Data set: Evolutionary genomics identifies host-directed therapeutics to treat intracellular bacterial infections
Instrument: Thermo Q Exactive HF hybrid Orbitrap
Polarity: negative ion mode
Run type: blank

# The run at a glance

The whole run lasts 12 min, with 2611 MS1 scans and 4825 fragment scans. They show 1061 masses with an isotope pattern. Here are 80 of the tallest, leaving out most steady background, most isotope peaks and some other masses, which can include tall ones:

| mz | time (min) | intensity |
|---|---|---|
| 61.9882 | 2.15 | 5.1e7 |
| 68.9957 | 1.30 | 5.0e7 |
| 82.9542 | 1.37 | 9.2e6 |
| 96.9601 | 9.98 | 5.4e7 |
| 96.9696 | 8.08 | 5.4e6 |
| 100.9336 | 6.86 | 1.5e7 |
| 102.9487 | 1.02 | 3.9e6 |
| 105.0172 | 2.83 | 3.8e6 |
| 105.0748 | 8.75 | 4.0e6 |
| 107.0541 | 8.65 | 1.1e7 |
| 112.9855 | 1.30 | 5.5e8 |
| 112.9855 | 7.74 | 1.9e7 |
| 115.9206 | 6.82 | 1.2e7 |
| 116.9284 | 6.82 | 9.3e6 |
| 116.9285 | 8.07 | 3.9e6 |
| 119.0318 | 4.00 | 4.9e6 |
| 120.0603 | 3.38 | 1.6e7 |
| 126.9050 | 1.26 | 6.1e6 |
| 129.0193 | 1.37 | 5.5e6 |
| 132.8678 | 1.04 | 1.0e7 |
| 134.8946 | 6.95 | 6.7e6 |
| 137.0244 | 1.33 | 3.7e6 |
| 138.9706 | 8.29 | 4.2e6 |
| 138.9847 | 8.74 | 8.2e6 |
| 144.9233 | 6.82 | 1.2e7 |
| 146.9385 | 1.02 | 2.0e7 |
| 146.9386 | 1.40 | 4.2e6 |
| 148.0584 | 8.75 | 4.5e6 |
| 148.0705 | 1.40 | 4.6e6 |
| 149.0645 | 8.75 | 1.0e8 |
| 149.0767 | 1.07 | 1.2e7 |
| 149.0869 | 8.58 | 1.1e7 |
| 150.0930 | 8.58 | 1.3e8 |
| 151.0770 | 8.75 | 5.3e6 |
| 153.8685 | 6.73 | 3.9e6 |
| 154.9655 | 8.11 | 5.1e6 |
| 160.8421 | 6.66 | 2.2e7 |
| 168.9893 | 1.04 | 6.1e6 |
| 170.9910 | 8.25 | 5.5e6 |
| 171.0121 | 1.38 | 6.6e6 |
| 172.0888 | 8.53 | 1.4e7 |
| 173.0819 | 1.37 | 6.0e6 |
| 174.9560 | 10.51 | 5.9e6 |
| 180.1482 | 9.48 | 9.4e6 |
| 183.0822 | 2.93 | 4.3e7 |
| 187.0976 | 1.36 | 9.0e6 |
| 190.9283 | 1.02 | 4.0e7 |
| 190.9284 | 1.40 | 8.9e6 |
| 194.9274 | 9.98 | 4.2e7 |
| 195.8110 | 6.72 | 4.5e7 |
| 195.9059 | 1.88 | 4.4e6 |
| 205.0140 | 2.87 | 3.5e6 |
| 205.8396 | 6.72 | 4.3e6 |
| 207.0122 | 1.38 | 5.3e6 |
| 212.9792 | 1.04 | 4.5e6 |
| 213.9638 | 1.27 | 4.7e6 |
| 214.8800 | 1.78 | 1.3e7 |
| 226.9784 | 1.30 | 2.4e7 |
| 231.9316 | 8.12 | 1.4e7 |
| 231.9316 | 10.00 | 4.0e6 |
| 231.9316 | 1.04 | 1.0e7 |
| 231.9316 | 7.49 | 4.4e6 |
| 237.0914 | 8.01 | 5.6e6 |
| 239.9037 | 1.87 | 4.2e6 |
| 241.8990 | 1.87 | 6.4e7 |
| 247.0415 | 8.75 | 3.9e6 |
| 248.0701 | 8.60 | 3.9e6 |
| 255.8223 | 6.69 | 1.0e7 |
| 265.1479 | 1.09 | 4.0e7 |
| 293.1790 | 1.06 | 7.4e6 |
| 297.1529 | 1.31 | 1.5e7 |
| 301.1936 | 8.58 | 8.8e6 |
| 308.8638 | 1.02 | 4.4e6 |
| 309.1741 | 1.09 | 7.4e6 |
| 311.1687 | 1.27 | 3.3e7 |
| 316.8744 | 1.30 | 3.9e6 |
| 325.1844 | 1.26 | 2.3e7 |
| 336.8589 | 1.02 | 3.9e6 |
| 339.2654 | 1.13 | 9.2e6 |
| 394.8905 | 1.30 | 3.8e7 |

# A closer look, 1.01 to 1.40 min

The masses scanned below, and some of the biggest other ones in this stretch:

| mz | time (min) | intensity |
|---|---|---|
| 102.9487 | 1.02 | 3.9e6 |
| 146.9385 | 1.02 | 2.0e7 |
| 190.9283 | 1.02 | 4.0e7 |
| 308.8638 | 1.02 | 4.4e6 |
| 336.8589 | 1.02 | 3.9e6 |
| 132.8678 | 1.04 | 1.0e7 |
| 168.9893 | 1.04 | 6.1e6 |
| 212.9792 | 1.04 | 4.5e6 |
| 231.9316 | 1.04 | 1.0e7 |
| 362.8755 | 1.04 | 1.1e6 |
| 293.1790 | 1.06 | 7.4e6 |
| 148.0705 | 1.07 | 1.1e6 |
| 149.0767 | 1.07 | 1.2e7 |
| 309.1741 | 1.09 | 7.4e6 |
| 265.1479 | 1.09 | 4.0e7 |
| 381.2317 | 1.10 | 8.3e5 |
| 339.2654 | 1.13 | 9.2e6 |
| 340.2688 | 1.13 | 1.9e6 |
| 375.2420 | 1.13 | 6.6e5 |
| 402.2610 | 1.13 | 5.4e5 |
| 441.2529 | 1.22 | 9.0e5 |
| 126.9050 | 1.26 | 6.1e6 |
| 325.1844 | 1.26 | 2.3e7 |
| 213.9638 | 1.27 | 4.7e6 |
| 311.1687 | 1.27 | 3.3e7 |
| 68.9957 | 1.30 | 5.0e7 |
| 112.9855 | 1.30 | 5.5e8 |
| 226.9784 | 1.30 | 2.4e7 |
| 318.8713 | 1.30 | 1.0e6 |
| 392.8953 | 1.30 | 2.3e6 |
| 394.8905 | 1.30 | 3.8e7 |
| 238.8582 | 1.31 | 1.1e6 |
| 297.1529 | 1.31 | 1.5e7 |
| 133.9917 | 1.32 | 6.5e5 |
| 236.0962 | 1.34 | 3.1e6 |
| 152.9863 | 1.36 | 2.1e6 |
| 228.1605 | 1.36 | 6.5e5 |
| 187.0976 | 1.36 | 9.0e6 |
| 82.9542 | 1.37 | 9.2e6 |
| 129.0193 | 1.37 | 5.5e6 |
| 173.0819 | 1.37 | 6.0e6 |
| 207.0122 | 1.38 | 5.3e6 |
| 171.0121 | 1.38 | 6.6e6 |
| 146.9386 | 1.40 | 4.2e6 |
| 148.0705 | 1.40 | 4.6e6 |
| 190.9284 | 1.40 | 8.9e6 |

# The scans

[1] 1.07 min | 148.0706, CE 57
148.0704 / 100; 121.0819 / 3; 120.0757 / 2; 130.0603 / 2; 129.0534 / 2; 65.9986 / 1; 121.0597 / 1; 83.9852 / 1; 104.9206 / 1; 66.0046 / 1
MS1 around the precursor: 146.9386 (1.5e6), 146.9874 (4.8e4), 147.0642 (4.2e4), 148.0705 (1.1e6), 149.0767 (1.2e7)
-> Neutral losses: H2O to 130.0603, HCN to 121.0597, CO to 120.0757.

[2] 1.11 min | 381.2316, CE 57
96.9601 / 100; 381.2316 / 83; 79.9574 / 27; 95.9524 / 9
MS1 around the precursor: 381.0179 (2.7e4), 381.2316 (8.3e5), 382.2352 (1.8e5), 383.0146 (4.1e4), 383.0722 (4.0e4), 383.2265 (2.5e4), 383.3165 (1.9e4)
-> [M-H]- of C18H38O6S; a weak lead is 2-(2-tetradecoxyethoxy)ethyl hydrogen sulfate, CCCCCCCCCCCCCCOCCOCCOS(=O)(=O)O or something close to it. Likely class: Organic sulfuric acids and derivatives.
Assigned peaks:
  381.2316 C18H37O6S- precursor
  96.9601 HO4S-

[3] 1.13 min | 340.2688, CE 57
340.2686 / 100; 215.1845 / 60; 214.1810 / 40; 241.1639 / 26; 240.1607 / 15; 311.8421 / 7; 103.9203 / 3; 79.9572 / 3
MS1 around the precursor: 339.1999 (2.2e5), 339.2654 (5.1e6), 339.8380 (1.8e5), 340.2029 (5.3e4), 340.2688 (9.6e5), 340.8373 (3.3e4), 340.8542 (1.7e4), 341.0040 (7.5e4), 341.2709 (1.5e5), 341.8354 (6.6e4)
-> Composition C19H35N2O3-; not identified further. What was isolated is the M+1 isotope of that ion.

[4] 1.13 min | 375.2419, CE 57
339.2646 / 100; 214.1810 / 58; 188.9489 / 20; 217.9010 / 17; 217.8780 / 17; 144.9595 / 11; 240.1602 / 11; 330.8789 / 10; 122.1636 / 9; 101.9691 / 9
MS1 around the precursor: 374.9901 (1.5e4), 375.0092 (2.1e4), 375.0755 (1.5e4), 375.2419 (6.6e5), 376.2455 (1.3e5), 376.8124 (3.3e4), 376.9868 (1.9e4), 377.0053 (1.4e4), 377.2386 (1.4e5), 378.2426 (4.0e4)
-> [M+Cl]- of C19H36N2O3; a weak lead is CUDA (internal standard), O=C(O)CCCCCCCCCCCNC(=O)NC1CCCCC1 or something close to it. A better scan would help confirm this.
Assigned peaks:
  339.2646 C19H35N2O3-
  240.1602 C13H22NO3-
  214.1810 C12H24NO2-

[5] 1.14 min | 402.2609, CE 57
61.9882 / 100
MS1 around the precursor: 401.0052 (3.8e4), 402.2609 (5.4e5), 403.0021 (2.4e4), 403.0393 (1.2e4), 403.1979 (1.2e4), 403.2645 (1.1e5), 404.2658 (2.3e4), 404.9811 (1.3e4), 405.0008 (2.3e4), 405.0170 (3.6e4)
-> Comes out with scan 4, and together they fit one molecule, C19H36N2O3, as [M+Cl]- there and [M+NO3]- here. From this scan alone: Formula candidates: C19H36N3O6- 0.26.

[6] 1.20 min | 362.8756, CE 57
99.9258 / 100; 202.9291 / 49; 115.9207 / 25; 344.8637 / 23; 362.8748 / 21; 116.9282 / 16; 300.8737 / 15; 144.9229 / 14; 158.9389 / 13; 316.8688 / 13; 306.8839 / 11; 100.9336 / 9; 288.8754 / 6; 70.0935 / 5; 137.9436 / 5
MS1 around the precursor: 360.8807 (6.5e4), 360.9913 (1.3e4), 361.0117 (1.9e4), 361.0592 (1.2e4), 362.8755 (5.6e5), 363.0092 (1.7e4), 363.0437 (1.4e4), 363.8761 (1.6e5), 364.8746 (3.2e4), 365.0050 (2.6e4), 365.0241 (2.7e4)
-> Likely inorganic or metal-containing ion.

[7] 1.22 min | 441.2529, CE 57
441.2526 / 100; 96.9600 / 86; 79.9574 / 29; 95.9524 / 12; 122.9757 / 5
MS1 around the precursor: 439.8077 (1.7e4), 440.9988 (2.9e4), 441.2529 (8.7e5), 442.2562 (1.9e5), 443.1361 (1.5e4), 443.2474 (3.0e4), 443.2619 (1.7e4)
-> [M-H]- of C20H42O8S; a weak lead is CCCCCCCCCCCCOCCOCCOCCOCCOS(=O)(=O)O or something close to it. Likely class: Organic sulfuric acids and derivatives.
Assigned peaks:
  441.2526 C20H41O8S- precursor
  122.9757 C2H3O4S-
  96.9600 HO4S-

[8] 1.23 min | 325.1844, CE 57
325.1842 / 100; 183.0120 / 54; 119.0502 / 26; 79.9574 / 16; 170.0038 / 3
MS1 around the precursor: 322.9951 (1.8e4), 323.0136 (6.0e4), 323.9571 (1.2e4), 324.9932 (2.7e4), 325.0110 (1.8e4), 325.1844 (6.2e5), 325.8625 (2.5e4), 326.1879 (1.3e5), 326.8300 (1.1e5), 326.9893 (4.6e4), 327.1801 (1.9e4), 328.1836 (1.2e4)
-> Composition C18H29O3S-; not identified further. Likely class: Benzene and substituted derivatives.
Assigned peaks:
  325.1842 C18H29O3S- precursor
  183.0120 C8H7O3S-
  119.0502 C8H7O-

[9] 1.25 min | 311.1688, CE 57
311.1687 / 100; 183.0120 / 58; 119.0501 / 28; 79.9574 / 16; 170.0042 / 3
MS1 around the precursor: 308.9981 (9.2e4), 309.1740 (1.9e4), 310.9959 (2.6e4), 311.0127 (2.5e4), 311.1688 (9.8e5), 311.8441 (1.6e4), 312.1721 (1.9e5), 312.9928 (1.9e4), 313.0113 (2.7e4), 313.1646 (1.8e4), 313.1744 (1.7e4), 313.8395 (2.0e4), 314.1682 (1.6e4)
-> Composition C17H27O3S-; not identified further. Likely class: Benzene and substituted derivatives.
Assigned peaks:
  311.1687 C17H27O3S- precursor
  183.0120 C8H7O3S-
  119.0501 C8H7O-

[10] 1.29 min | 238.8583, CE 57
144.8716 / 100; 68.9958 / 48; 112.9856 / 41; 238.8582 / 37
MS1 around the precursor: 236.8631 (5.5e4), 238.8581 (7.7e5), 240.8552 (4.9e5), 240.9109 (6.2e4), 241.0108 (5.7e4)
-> Likely inorganic or metal-containing ion.

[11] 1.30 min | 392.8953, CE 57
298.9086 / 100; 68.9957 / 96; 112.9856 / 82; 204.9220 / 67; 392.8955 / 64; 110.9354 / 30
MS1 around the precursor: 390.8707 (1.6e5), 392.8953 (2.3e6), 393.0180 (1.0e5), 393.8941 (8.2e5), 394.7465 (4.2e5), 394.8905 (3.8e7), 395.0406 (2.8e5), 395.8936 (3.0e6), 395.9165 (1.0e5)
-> Likely inorganic or metal-containing ion.

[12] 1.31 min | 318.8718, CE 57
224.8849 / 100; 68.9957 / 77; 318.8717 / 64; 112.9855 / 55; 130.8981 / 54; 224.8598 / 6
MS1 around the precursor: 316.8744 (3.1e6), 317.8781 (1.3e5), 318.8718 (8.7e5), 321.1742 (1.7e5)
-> Likely inorganic or metal-containing ion.

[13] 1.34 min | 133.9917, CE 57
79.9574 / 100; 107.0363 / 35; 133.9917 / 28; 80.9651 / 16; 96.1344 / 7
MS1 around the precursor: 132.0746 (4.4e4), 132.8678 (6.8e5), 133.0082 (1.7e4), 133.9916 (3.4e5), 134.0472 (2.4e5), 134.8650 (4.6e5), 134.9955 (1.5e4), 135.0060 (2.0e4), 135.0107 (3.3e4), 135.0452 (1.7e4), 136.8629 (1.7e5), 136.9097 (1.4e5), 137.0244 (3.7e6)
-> C3H4NO3S-; most likely C3H5NO3S as [M-H]-. No structure assigned.
Assigned peaks:
  133.9917 C3H4NO3S- precursor
  80.9651 HO3S-

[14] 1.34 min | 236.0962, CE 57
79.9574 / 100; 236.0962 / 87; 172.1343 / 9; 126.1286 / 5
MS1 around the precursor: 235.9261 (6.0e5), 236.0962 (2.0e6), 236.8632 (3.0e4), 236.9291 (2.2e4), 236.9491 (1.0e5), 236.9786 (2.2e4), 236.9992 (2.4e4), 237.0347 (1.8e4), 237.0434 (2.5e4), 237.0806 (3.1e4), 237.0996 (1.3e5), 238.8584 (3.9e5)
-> C9H18NO4S-; most likely C9H19NO4S as [M-H]-. No structure assigned.
Assigned peaks:
  236.0962 C9H18NO4S- precursor
  172.1343 C9H18NO2-
  126.1286 C8H16N-
Possible structures for C9H19NO4S [M-H]- (probability):
  (dibutylamino)-oxomethanesulfonic acid, CCCCN(CCCC)C(=O)S(=O)(=O)O 34%
  none of these 66%

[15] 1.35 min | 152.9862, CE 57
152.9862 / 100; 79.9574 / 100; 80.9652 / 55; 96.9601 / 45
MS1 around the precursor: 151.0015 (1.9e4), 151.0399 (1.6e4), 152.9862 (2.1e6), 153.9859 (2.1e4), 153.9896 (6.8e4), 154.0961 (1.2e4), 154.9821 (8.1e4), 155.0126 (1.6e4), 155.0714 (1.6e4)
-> C3H5O5S-; most likely C3H6O5S as [M-H]-. No structure assigned.
Assigned peaks:
  152.9862 C3H5O5S- precursor
  96.9601 HO4S-
  80.9652 HO3S-
Possible structures for C3H6O5S [M-H]- (probability):
  2-oxopropyl hydrogen sulfate, CC(=O)COS(=O)(=O)O 15%
  2-hydroxy-1-oxopropane-1-sulfonic acid, CC(O)C(=O)S(=O)(=O)O 14%
  ethoxy(oxo)methanesulfonic acid, CCOC(=O)S(=O)(=O)O 5%
  oxiran-2-ylmethyl hydrogen sulfate, O=S(=O)(O)OCC1CO1 4%
  none of these 62%

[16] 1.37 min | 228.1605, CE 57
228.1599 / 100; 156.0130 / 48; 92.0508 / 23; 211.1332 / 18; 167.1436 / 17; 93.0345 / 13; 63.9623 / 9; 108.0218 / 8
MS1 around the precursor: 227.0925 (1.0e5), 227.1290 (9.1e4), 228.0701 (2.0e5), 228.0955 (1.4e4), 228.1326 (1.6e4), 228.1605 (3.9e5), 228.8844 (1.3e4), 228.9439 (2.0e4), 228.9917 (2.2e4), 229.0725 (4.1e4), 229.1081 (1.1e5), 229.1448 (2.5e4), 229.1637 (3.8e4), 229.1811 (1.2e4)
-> Tentative composition C12H22NO3-.
Assigned peaks:
  228.1599 C12H22NO3- precursor
  211.1332 C12H19O3-
  167.1436 C11H19O-
  108.0218 C6H4O2-•
  93.0345 C6H5O-
  92.0508 C6H6N-

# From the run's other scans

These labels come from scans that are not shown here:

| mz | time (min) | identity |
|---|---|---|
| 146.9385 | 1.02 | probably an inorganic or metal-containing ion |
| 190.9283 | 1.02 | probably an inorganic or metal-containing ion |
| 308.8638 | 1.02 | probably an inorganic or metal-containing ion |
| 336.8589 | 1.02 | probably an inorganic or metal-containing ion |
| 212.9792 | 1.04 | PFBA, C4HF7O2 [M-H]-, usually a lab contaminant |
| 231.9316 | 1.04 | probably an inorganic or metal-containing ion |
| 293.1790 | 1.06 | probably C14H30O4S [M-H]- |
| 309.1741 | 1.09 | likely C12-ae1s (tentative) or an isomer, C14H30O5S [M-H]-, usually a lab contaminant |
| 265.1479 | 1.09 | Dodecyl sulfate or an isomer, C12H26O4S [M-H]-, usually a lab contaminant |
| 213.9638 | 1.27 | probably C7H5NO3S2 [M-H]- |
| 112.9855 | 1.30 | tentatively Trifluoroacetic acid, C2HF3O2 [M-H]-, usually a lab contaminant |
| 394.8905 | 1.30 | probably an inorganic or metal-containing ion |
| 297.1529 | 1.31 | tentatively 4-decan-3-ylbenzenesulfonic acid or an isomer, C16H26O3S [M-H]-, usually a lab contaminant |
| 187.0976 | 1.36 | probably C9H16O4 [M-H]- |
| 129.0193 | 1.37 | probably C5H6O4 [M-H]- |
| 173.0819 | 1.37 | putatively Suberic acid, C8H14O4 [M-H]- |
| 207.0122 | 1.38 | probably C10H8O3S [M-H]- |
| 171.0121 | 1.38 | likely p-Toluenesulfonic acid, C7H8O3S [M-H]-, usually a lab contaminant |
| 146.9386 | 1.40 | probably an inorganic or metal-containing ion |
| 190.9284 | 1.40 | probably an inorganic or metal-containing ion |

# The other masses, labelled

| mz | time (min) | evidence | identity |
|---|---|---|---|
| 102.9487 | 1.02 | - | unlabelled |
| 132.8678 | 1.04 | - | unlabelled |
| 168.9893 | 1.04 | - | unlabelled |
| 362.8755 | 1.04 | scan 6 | probably an inorganic or metal-containing ion |
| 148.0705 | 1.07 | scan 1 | unlabelled |
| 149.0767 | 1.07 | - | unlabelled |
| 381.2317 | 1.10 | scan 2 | tentatively 2-(2-tetradecoxyethoxy)ethyl hydrogen sulfate or an isomer, C18H38O6S [M-H]-, usually a lab contaminant |
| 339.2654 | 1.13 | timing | probably [M-H]- of the molecule that gives 375.2420 (tentatively CUDA (internal standard) or an isomer), often an added standard |
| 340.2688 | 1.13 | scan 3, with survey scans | probably an isotope peak of 339.2654 |
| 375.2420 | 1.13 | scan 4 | tentatively CUDA (internal standard) or an isomer, C19H36N2O3 [M+Cl]-, often an added standard |
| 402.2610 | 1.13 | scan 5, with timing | probably [M+NO3]- of the molecule that gives 375.2420 (tentatively CUDA (internal standard) or an isomer), often an added standard |
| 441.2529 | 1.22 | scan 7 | tentatively CCCCCCCCCCCCOCCOCCOCCOCCOS(=O)(=O)O or an isomer, C20H42O8S [M-H]-, usually a lab contaminant |
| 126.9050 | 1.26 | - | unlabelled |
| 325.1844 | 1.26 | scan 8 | C18H29O3S- |
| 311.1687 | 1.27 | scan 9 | C17H27O3S- |
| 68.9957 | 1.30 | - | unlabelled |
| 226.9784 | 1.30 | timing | probably [2M-H]- of the molecule that gives 112.9855 (tentatively Trifluoroacetic acid), usually a lab contaminant |
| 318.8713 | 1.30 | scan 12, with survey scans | probably an isotope peak of 316.8744 |
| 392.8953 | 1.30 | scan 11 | probably an inorganic or metal-containing ion |
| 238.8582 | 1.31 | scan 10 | probably an inorganic or metal-containing ion |
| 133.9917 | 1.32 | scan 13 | probably C3H5NO3S [M-H]- |
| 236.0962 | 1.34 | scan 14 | probably C9H19NO4S [M-H]- |
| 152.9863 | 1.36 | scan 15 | probably C3H6O5S [M-H]- |
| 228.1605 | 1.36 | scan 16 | tentatively C12H22NO3- |
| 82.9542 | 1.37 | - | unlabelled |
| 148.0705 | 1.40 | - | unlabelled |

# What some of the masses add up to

- At 1.13 min, 3 masses probably come from one molecule, tentatively CUDA (internal standard) or an isomer (C19H36N2O3), often an added standard: 375.2420 [M+Cl]-, 339.2654 [M-H]- and 402.2610 [M+NO3]-.
- At 1.30 min, 2 masses probably come from one molecule, tentatively Trifluoroacetic acid (C2HF3O2), usually a lab contaminant: 112.9855 [M-H]- and 226.9784 [2M-H]-.